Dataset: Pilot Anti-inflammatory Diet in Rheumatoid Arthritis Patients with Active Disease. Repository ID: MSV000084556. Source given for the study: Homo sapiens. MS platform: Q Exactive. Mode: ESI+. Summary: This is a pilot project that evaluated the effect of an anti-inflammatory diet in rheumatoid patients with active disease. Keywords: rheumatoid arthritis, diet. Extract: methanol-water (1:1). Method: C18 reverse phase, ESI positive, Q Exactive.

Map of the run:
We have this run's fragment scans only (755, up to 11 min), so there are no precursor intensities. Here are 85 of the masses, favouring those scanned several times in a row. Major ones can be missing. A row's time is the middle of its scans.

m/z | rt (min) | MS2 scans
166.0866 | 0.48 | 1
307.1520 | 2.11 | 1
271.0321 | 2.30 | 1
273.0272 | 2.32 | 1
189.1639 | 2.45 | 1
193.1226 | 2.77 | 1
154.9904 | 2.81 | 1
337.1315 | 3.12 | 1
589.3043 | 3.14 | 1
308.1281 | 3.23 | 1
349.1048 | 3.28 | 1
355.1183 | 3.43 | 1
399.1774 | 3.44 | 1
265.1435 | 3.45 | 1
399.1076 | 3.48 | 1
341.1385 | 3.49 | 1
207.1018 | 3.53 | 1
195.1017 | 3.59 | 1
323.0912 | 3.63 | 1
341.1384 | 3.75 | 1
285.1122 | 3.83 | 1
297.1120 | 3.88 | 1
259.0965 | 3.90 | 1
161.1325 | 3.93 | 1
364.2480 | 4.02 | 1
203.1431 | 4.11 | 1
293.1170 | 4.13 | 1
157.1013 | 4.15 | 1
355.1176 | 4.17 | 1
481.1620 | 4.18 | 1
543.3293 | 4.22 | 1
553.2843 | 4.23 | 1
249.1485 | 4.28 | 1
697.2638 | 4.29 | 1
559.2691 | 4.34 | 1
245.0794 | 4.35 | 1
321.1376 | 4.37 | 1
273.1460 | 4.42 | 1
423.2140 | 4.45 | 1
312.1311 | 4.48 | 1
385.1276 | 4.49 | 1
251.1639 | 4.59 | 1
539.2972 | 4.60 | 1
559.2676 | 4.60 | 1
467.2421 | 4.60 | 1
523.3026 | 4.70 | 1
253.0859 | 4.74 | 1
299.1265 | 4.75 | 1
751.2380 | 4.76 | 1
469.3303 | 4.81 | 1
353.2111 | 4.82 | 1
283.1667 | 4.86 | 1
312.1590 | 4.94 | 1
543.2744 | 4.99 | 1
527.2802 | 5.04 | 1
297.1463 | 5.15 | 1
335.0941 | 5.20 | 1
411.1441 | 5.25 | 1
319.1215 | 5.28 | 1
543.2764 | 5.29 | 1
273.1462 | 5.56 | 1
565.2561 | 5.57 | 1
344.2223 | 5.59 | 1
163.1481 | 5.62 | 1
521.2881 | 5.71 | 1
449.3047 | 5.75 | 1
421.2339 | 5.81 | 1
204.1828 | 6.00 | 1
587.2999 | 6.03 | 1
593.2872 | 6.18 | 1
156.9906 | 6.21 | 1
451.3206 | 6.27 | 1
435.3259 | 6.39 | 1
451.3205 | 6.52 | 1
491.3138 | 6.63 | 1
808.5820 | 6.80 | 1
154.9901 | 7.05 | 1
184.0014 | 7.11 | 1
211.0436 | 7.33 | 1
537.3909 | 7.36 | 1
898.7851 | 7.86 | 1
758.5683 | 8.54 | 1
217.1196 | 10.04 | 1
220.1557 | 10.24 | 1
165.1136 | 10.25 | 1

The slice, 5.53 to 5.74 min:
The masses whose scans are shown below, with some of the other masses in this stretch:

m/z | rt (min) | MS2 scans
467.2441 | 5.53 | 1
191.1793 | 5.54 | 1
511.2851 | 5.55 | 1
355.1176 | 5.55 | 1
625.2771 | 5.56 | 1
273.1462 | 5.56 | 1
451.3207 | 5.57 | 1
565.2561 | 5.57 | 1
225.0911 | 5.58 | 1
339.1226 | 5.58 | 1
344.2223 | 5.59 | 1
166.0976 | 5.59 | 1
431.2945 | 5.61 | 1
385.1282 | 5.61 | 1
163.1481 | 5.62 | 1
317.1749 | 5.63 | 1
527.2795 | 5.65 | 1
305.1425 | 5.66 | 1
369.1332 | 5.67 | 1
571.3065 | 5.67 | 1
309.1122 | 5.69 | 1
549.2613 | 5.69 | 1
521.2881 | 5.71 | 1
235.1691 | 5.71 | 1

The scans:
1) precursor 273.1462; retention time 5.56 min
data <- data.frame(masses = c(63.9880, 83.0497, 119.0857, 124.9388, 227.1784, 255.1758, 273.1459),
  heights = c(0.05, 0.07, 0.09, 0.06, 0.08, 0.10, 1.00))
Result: Best ion formula, uncertain: C15H22NaO3+. Another ion of the same compound would help confirm this.

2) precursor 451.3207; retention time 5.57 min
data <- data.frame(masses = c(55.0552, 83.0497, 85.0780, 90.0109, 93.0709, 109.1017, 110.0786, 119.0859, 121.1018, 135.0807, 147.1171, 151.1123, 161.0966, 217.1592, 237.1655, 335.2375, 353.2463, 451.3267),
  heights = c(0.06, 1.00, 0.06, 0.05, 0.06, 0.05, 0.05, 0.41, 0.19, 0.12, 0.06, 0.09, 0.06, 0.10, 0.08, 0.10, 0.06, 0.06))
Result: The ion is C30H43O3+. Confidence 1.00.
Peak assignments:
- 451.3267 precursor
- 335.2375 C24H31O+
- 217.1592 C15H21O+
- 161.0966 C11H13O+
- 151.1123 C10H15O+
- 147.1171 C11H15+
- 135.0807 C9H11O+
- 121.1018 C9H13+
- 119.0859 C9H11+
- 109.1017 C8H13+
- 93.0709 C7H9+
- 83.0497 C5H7O+
- 55.0552 C4H7+

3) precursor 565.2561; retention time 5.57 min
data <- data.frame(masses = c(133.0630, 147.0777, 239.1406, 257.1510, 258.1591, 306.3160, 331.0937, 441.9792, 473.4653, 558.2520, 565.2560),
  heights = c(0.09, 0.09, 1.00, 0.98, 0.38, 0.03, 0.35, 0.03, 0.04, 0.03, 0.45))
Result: Candidate ion formulas, none certain: C34H38NaO6+, score 0.17. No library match.

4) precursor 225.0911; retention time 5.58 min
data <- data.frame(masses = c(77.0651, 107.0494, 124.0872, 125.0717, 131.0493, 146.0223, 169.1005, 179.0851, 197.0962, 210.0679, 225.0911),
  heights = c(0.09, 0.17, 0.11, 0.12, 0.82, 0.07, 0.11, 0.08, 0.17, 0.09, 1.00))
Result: The ion is C15H13O2+. Confidence 1.00.
Peak assignments:
- 225.0911 precursor
- 210.0679 C14H10O2+•
- 197.0962 C14H13O+ (CO lost)
- 179.0851 C14H11+ (CH2O2 lost)
- 169.1005 C13H13+ (C2O2 lost)
- 131.0493 C9H7O+ (C6H6O lost)
- 107.0494 C7H7O+

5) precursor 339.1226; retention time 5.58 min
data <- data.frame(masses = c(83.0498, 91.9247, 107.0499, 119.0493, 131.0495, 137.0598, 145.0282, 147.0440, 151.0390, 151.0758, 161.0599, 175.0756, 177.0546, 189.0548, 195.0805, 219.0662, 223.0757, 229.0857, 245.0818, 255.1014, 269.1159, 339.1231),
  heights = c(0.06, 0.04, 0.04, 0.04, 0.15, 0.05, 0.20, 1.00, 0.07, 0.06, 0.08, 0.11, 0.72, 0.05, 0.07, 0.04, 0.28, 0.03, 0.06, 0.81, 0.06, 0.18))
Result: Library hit: Demethoxycurcumin; C20H18O5; [M+H]+; COc1cc(C=CC(=O)CC(=O)C=Cc2ccc(O)cc2)ccc1O. Belongs to Diarylheptanoids.
Peak assignments:
- 339.1231 precursor
- 255.1014 C16H15O3+ (C4H4O2 lost)
- 229.0857 C14H13O3+
- 223.0757 C15H11O2+
- 219.0662 C12H11O4+
- 195.0805 C14H11O+
- 189.0548 C11H9O3+
- 177.0546 C10H9O3+ feruloyl acylium
- 175.0756 C11H11O2+
- 161.0599 C10H9O2+
- 151.0758 C9H11O2+
- 151.0390 C8H7O3+
- 147.0440 C9H7O2+ coumaroyl acylium
- 145.0282 C9H5O2+
- 137.0598 C8H9O2+
- 131.0495 C9H7O+
- 119.0493 C8H7O+
- 107.0499 C7H7O+

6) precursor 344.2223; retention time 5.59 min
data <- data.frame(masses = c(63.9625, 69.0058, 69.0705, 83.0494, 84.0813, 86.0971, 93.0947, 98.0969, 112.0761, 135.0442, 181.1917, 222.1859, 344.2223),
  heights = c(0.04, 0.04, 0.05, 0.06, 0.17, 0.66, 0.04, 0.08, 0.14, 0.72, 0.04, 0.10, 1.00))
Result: Putatively Piperolein B (C21H29NO3, [M+H]+): c12cc(C=CCCCCCCC(=O)N3CCCCC3)ccc1OCO2. Belongs to Organoheterocyclic compounds > Benzodioxoles.
Peak assignments:
- 344.2223 precursor
- 222.1859 C14H24NO+
- 135.0442 C8H7O2+
- 112.0761 C6H10NO+
- 98.0969 C6H12N+
- 86.0971 C5H12N+
- 84.0813 C5H10N+ tetrahydropyridinium (piperidine type)
- 69.0705 C5H9+

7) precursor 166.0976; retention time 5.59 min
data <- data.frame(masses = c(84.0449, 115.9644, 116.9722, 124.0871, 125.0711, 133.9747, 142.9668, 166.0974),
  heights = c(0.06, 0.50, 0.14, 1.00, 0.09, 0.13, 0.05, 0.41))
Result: Likely formula C8H11N3O ([M+H]+, ion C8H12N3O+). This scan alone may not settle the call. Confidence 0.82.
Peak assignments:
- 166.0974 precursor
- 125.0711 C6H9N2O+ (C2H3N lost)
- 124.0871 C6H10N3+ (C2H2O lost)
- 84.0449 C4H6NO+ (C4H6N2 lost)
Possible structures for C8H11N3O [M+H]+ (probability):
- N-(2,5-dimethylpyrimidin-4-yl)acetamide, CC(=O)Nc1nc(C)ncc1C (in silico): 0.07
- N-(4,6-dimethylpyrimidin-2-yl)acetamide, CC(=O)Nc1nc(C)cc(C)n1: 0.04
- something else: 0.89

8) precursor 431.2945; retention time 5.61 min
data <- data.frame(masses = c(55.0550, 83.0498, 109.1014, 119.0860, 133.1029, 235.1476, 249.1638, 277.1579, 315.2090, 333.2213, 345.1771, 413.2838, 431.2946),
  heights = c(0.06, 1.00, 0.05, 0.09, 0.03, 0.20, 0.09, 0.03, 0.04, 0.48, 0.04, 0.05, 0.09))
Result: Best ion formula, uncertain: C30H39O2+. Confidence 0.67.
Peak assignments:
- 431.2946 precursor
- 413.2838 C30H37O+ (H2O lost)
- 333.2213 C24H29O+ (C6H10O lost)
- 249.1638 C19H21+
- 235.1476 C18H19+
- 119.0860 C9H11+
- 109.1014 C8H13+
- 83.0498 C5H7O+
- 55.0550 C4H7+

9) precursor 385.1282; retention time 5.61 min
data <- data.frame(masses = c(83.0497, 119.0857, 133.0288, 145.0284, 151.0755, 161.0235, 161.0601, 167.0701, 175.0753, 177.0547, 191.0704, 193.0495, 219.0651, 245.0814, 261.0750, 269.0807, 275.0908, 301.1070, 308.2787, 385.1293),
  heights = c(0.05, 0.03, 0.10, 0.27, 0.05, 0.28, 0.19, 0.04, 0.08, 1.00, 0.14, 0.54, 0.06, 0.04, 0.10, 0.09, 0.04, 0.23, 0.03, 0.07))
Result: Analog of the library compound (COc1ccc(C=CC(=O)CC(=O)C=Cc2cccc(O)c2OC)cc1O); mass difference +15.9949, +O. 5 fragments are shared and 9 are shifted. Likely C21H20O7, observed as [M+H]+. The formula is firmer than the structure.
Peak assignments:
- 385.1293 precursor
- 301.1070 C17H17O5+ (C4H4O2 lost)
- 275.0908 C15H15O5+
- 269.0807 C16H13O4+
- 245.0814 C14H13O4+
- 219.0651 C12H11O4+
- 193.0495 C10H9O4+
- 191.0704 C11H11O3+
- 177.0547 C10H9O3+
- 175.0753 C11H11O2+
- 167.0701 C9H11O3+
- 161.0601 C10H9O2+
- 161.0235 C9H5O3+
- 151.0755 C9H11O2+
- 145.0284 C9H5O2+
- 133.0288 C8H5O2+

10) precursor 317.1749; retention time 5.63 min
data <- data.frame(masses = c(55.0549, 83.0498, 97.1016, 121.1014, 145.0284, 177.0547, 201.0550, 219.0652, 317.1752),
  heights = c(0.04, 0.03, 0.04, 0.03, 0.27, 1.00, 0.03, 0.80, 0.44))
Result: The ion is C19H25O4+. Confidence 0.97.
Peak assignments:
- 317.1752 precursor
- 219.0652 C12H11O4+ (C7H14 lost)
- 177.0547 C10H9O3+
- 145.0284 C9H5O2+
Possible structures for C19H24O4 [M+H]+ (probability):
- COc1cc(C=CC(=O)CC(=O)C2(C)CCCCC2)ccc1O: 0.08
- CCCCC=CCC(=O)C=C(O)C=Cc1ccc(O)c(OC)c1 (in silico): 0.03
- something else: 0.89

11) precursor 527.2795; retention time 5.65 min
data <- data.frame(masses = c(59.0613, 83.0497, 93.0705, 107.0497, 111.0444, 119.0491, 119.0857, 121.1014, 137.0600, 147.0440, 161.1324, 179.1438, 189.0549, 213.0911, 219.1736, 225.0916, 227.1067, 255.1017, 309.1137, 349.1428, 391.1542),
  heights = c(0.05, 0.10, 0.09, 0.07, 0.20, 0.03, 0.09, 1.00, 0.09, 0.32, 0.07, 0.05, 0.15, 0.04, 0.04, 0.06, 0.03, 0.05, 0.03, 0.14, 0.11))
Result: Best ion formula, uncertain: C34H39O5+. Confidence 0.76.
Peak assignments:
- 391.1542 C24H23O5+
- 349.1428 C22H21O4+
- 255.1017 C16H15O3+
- 225.0916 C15H13O2+
- 213.0911 C14H13O2+
- 189.0549 C11H9O3+
- 179.1438 C12H19O+
- 161.1324 C12H17+
- 147.0440 C9H7O2+
- 137.0600 C8H9O2+
- 121.1014 C9H13+
- 119.0857 C9H11+
- 111.0444 C6H7O2+
- 107.0497 C7H7O+
- 93.0705 C7H9+
- 83.0497 C5H7O+

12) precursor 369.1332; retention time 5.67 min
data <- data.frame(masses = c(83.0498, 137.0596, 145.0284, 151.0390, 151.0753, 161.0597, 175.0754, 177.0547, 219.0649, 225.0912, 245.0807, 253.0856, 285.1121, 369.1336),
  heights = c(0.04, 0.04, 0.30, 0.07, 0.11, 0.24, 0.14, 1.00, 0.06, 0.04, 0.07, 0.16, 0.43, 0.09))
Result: Neutral formula C21H20O6 ([M+H]+); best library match curcumin, SMILES COc1cc(C=CC(=O)CC(=O)C=Cc2ccc(O)c(OC)c2)ccc1O. Alternative with the same formula: COc1cc(C=CC(=O)C=C(O)C=Cc2ccc(O)c(OC)c2)ccc1O. (Phenylpropanoids and polyketides > Diarylheptanoids).
Peak assignments:
- 369.1336 precursor
- 285.1121 C17H17O4+ (C4H4O2 lost)
- 253.0856 C16H13O3+
- 245.0807 C14H13O4+
- 225.0912 C15H13O2+
- 219.0649 C12H11O4+
- 177.0547 C10H9O3+
- 175.0754 C11H11O2+
- 161.0597 C10H9O2+
- 151.0753 C9H11O2+
- 151.0390 C8H7O3+
- 145.0284 C9H5O2+
- 137.0596 C8H9O2+

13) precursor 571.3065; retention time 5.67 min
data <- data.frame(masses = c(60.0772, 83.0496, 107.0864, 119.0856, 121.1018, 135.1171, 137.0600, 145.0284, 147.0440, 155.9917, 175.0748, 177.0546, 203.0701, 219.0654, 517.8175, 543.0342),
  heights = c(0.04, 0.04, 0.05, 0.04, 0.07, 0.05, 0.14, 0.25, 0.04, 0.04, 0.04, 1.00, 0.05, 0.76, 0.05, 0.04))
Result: Low-mass fragments fit 135.1171 C10H15+, 121.1018 C9H13+. No confident formula. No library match.

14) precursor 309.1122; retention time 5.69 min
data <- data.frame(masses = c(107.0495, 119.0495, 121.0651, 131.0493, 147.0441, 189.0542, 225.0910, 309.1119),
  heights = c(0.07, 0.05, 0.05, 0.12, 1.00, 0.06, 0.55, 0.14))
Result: Level 2: Bisdemethoxycurcumin | C19H16O4 | [M+H]+ | O=C(C=Cc1ccc(O)cc1)CC(=O)C=Cc1ccc(O)cc1 Could also be 5-hydroxy-1,7-bis(4-hydroxyphenyl)hepta-1,4,6-trien-3-one (O=C(C=Cc1ccc(O)cc1)C=C(O)C=Cc1ccc(O)cc1). Belongs to Phenylpropanoids and polyketides / Diarylheptanoids.
Peak assignments:
- 309.1119 precursor
- 225.0910 C15H13O2+ (C4H4O2 lost)
- 189.0542 C11H9O3+
- 147.0441 C9H7O2+
- 131.0493 C9H7O+
- 121.0651 C8H9O+
- 119.0495 C8H7O+
- 107.0495 C7H7O+

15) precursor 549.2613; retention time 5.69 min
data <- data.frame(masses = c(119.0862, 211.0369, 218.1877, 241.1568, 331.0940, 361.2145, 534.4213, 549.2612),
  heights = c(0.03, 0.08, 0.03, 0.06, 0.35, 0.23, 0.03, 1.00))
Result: Best ion formula, uncertain: C34H38NaO5+. Another ion of the same compound would help confirm this. Confidence 0.75.
Peak assignments:
- 549.2612 precursor
- 361.2145 C23H30NaO2+
- 331.0940 C19H16NaO4+
- 241.1568 C15H22NaO+
- 211.0369 C11H8NaO3+
- 119.0862 C9H11+

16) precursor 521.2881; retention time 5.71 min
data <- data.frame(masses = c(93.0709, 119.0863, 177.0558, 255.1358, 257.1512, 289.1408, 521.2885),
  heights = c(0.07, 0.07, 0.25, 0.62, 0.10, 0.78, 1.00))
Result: Best ion formula, uncertain: C30H42NaO6+. Confidence 0.88.
Peak assignments:
- 521.2885 precursor
- 289.1408 C15H22NaO4+
- 257.1512 C15H22NaO2+
- 255.1358 C15H20NaO2+
- 177.0558 C10H9O3+
- 119.0863 C9H11+
- 93.0709 C7H9+

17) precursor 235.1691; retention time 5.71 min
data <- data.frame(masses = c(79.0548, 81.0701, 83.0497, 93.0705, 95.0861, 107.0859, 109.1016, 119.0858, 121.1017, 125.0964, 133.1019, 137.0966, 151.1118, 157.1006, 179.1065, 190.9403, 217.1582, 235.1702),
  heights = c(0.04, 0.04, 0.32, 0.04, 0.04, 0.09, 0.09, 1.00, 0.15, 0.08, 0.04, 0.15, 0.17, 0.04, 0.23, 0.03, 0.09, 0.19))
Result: The ion is C15H23O2+. Confidence 1.00.
Peak assignments:
- 235.1702 precursor
- 217.1582 C15H21O+ (H2O lost)
- 179.1065 C11H15O2+ (C4H8 lost)
- 151.1118 C10H15O+ (C5H8O lost)
- 137.0966 C9H13O+ (C6H10O lost)
- 133.1019 C10H13+
- 125.0964 C8H13O+
- 121.1017 C9H13+
- 119.0858 C9H11+
- 109.1016 C8H13+
- 107.0859 C8H11+
- 95.0861 C7H11+
- 93.0705 C7H9+
- 83.0497 C5H7O+
- 81.0701 C6H9+
- 79.0548 C6H7+

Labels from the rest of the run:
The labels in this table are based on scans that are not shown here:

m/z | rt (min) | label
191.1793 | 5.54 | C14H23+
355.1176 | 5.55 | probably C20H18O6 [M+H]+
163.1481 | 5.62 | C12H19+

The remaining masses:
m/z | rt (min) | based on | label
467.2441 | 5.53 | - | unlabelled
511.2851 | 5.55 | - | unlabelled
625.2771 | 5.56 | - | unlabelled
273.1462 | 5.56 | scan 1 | tentatively C15H22NaO3+
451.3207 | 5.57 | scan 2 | C30H43O3+
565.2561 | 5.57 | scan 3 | unlabelled
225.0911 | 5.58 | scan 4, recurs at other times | C15H13O2+ (perhaps background, or a peak's tail)
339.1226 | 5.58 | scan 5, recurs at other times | putatively Demethoxycurcumin, C20H18O5 [M+H]+ (perhaps background, or a peak's tail)
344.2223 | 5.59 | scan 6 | putatively Piperolein B, C21H29NO3 [M+H]+
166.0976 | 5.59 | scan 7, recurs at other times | probably C8H11N3O [M+H]+ (perhaps background, or a peak's tail)
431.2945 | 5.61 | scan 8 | tentatively C30H39O2+
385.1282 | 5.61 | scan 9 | probably C21H20O7 [M+H]+
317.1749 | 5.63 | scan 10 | C19H25O4+
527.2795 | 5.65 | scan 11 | tentatively C34H39O5+
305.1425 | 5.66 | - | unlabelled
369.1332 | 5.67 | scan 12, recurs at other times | putatively curcumin or an isomer, C21H20O6 [M+H]+ (perhaps background, or a peak's tail)
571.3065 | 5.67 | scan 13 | unlabelled
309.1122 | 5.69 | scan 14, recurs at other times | putatively Bisdemethoxycurcumin or an isomer, C19H16O4 [M+H]+ (perhaps background, or a peak's tail)
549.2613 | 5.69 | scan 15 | tentatively C34H38NaO5+
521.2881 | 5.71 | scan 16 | tentatively C30H42NaO6+
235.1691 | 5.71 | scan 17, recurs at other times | C15H23O2+ (perhaps background, or a peak's tail)